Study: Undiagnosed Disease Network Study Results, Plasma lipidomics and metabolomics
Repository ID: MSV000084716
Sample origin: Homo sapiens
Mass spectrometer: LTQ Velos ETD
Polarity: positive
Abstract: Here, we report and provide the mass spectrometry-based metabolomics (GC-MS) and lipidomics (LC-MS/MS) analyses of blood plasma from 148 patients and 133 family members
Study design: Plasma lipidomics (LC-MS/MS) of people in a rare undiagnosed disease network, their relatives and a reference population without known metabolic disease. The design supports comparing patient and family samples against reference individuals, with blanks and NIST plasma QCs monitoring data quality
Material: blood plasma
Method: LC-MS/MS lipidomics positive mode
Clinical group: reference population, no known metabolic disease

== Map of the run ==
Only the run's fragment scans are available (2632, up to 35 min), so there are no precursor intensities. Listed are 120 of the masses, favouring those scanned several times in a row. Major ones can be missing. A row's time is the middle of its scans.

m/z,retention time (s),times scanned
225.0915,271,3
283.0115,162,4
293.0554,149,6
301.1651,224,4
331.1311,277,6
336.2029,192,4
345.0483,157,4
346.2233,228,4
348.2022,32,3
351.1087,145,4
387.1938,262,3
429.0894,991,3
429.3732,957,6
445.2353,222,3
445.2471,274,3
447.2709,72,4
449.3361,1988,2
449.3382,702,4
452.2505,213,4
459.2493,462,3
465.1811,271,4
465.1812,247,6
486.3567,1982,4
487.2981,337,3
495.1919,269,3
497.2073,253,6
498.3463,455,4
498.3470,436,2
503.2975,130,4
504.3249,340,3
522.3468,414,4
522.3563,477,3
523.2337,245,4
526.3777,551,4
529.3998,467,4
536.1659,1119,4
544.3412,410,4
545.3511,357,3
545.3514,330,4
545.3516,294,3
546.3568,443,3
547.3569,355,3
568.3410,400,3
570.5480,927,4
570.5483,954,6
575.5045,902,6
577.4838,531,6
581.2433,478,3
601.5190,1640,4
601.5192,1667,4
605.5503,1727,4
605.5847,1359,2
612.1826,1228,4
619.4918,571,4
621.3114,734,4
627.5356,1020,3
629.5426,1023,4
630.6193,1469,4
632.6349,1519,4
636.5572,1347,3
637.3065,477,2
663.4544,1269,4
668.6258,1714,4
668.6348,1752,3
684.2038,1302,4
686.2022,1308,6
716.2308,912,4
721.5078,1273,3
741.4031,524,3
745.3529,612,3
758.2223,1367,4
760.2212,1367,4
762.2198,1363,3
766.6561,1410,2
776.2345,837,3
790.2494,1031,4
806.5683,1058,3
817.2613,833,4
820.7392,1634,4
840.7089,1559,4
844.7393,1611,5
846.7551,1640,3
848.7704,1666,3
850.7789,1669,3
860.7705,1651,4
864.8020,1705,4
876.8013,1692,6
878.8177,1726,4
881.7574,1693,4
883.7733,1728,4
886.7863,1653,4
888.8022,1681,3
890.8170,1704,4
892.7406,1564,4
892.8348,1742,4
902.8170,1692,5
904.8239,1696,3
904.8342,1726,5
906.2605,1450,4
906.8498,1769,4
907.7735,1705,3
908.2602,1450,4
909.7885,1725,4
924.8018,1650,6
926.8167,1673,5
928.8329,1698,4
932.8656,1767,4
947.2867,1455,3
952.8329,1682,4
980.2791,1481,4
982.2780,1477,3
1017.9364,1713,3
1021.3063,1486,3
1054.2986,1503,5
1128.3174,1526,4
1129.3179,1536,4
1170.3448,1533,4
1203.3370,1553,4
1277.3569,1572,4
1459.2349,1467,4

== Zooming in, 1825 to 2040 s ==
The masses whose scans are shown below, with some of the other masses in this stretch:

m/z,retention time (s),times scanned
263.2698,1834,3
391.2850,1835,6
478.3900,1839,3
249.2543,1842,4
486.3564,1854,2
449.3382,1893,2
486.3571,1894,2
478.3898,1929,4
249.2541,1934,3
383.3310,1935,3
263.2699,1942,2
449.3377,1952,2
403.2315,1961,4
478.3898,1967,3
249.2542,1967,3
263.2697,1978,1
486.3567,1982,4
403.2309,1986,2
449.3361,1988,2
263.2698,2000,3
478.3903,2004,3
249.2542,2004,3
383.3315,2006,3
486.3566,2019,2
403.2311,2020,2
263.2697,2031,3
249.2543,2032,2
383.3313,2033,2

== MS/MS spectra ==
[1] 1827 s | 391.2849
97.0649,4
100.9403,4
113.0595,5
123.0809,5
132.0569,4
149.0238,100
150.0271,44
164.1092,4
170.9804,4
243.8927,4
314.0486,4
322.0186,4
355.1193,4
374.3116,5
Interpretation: Ion C24H39O4+, likely [M+H]+ of C24H38O4; structure open. Likely class: Benzene and substituted derivatives.
Ranked candidates for C24H38O4 [M+H]+: Dioctyl Phthalate, CCCCCCCCOC(=O)c1ccccc1C(=O)OCCCCCCCC 0.08 | Di-n-2-propylpentylphthalate, CCCC(CCC)COC(=O)c1ccccc1C(=O)OCC(CCC)CCC 0.07 | Diisooctyl phthalate, CC(C)CCCCCOC(=O)c1ccccc1C(=O)OCCCCCC(C)C 0.06 | none of these 0.79
Peaks: m/z 97.0649 C6H9O+ | m/z 113.0595 C6H9O2+ | m/z 123.0809 C8H11O+ | m/z 149.0238 C8H5O3+

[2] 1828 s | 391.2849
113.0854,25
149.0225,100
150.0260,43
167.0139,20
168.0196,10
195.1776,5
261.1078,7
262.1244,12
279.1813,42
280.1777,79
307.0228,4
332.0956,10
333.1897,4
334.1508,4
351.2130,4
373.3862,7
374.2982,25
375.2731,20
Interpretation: Best ion formula, uncertain: C24H39O4+. Much of the strong signal is not assigned to this ion.

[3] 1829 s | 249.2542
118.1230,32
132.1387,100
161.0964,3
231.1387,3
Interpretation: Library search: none. No confident formula. Small ions: 132.1387 C7H18NO+, 118.1230 C6H16NO+.

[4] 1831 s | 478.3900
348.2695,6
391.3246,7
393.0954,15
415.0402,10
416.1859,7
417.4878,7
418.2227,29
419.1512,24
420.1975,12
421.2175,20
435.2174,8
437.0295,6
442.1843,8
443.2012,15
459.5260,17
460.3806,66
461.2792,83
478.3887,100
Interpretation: Best ion formula, uncertain: C29H52NO4+.

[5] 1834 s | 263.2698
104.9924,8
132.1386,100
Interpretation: Best ion formula, uncertain: C14H35N2O2+.
Peaks: m/z 132.1386 C7H18NO+

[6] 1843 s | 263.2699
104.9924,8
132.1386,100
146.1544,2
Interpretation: Best ion formula, uncertain: C14H35N2O2+.
Peaks: m/z 132.1386 C7H18NO+

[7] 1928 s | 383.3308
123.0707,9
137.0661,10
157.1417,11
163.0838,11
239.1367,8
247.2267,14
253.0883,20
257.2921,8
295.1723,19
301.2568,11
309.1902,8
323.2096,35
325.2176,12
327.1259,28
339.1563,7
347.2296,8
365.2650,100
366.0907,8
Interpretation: Best ion formula, uncertain: C27H43O+. A better scan would help confirm this.

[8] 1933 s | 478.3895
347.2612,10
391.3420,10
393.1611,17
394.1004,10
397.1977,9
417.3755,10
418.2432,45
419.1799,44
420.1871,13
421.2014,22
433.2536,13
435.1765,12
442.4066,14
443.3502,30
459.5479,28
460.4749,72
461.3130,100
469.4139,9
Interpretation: Best ion formula, uncertain: C29H52NO4+. A better scan would help confirm this.

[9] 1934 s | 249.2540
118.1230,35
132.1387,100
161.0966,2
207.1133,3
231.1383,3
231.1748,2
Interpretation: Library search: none. No confident formula. Small ions: 132.1387 C7H18NO+, 118.1230 C6H16NO+.

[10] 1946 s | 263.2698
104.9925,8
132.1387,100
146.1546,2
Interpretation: Best ion formula, uncertain: C14H35N2O2+.
Peaks: m/z 132.1387 C7H18NO+

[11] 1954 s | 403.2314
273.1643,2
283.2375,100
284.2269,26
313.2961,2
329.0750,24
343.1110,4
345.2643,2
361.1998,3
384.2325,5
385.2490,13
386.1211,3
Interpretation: Best ion formula, uncertain: C20H35O8+. A better scan would help confirm this. Much of the strong signal is not assigned to this ion.

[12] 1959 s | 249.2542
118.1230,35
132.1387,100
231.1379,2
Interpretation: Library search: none. No confident formula. Small ions: 132.1387 C7H18NO+, 118.1230 C6H16NO+.

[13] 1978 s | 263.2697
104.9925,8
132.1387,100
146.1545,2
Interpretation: Best ion formula, uncertain: C14H35N2O2+.
Peaks: m/z 132.1387 C7H18NO+

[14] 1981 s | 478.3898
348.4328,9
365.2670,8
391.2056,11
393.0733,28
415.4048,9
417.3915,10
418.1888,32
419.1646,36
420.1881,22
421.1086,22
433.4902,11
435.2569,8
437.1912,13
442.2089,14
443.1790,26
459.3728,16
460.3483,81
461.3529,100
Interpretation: Best ion formula, uncertain: C29H52NO4+.

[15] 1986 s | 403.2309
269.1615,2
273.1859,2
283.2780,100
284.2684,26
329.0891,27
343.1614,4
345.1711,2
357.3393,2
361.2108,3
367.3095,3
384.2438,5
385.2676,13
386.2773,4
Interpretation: Best ion formula, uncertain: C20H35O8+. A better scan would help confirm this. Much of the strong signal is not assigned to this ion.

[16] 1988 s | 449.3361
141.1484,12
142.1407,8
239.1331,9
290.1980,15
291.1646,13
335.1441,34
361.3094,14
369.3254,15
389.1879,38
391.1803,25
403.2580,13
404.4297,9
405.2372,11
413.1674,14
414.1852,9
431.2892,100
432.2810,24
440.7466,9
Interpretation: Best ion formula, uncertain: C26H45N2O4+. A better scan would help confirm this.

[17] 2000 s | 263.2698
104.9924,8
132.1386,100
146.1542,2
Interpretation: Best ion formula, uncertain: C14H35N2O2+.
Peaks: m/z 132.1386 C7H18NO+

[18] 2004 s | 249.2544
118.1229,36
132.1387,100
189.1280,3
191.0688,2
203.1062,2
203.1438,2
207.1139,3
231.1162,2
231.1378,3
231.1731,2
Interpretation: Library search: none. No confident formula. Small ions: 132.1387 C7H18NO+, 118.1229 C6H16NO+.

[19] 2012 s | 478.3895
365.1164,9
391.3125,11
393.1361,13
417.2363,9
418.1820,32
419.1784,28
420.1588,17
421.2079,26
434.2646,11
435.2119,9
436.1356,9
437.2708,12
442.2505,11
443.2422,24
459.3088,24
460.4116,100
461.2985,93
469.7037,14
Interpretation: Best ion formula, uncertain: C29H52NO4+. A better scan would help confirm this.

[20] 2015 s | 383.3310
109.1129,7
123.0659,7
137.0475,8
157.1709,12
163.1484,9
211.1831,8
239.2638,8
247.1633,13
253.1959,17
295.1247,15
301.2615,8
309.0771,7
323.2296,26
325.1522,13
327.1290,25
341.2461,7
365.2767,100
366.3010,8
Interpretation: Best ion formula, uncertain: C27H43O+. A better scan would help confirm this.

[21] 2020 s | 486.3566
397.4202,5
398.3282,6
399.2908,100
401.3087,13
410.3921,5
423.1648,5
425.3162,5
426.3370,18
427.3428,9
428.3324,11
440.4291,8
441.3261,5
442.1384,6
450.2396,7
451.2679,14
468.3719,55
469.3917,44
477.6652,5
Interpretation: Best ion formula, uncertain: C30H48NO4+. A better scan would help confirm this.
Ranked candidates for C30H44O4 [M+NH4]+: 3-oxoglycyrrhetinic acid, CC1(C(=O)O)CCC2(C)CCC3(C)C(=CC(=O)C4C5(C)CCC(=O)C(C)(C)C5CCC43C)C2C1 0.21 | none of these 0.79
Peaks: m/z 398.3282 C23H44NO4+ (loss of C7H4) | m/z 399.2908 C26H39O3+ (loss of C4H9NO) | m/z 401.3087 C29H39N+• | m/z 426.3370 C28H44NO2+ (loss of C2H4O2)

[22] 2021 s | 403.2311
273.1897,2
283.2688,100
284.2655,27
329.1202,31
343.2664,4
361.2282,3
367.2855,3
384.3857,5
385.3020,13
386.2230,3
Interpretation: Best ion formula, uncertain: C20H35O8+. A better scan would help confirm this. Much of the strong signal is not assigned to this ion.

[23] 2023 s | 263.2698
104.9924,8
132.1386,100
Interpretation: Best ion formula, uncertain: C14H35N2O2+.
Peaks: m/z 132.1386 C7H18NO+

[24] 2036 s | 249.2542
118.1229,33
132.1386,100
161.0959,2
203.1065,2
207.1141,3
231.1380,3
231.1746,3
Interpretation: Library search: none. No confident formula. Small ions: 132.1386 C7H18NO+, 118.1229 C6H16NO+.

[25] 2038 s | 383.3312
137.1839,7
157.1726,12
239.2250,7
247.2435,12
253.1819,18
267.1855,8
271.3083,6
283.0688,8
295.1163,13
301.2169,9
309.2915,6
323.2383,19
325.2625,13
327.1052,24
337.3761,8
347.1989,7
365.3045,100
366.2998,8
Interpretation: Best ion formula, uncertain: C27H43O+. A better scan would help confirm this.

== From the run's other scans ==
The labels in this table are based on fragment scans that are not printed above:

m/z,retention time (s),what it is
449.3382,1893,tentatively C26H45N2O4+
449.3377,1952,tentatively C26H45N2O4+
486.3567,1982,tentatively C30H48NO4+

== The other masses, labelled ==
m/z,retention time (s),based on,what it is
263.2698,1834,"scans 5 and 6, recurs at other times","tentatively C14H35N2O2+ (perhaps background, or a peak's tail)"
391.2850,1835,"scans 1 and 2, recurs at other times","probably C24H38O4 [M+H]+ (perhaps background, or a peak's tail)"
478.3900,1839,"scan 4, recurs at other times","tentatively C29H52NO4+ (perhaps background, or a peak's tail)"
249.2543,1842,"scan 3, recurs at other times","not assigned (perhaps background, or a peak's tail)"
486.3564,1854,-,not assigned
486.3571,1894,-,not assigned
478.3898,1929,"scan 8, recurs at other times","tentatively C29H52NO4+ (perhaps background, or a peak's tail)"
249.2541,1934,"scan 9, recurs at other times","not assigned (perhaps background, or a peak's tail)"
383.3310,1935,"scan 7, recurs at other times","tentatively C27H43O+ (perhaps background, or a peak's tail)"
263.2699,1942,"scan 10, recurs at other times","tentatively C14H35N2O2+ (perhaps background, or a peak's tail)"
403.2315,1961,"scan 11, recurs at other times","tentatively C20H35O8+ (the spectrum may be mixed) (perhaps background, or a peak's tail)"
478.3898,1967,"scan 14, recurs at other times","tentatively C29H52NO4+ (perhaps background, or a peak's tail)"
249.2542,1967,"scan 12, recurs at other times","not assigned (perhaps background, or a peak's tail)"
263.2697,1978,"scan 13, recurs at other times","tentatively C14H35N2O2+ (perhaps background, or a peak's tail)"
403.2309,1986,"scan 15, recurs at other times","tentatively C20H35O8+ (the spectrum may be mixed) (perhaps background, or a peak's tail)"
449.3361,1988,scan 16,tentatively C26H45N2O4+
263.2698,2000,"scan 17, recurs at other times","tentatively C14H35N2O2+ (perhaps background, or a peak's tail)"
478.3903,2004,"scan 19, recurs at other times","tentatively C29H52NO4+ (perhaps background, or a peak's tail)"
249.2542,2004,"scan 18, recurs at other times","not assigned (perhaps background, or a peak's tail)"
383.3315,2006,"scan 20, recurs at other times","tentatively C27H43O+ (perhaps background, or a peak's tail)"
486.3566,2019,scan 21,tentatively C30H48NO4+
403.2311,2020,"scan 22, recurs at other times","tentatively C20H35O8+ (the spectrum may be mixed) (perhaps background, or a peak's tail)"
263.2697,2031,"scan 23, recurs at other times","tentatively C14H35N2O2+ (perhaps background, or a peak's tail)"
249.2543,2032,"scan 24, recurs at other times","not assigned (perhaps background, or a peak's tail)"
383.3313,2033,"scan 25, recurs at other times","tentatively C27H43O+ (perhaps background, or a peak's tail)"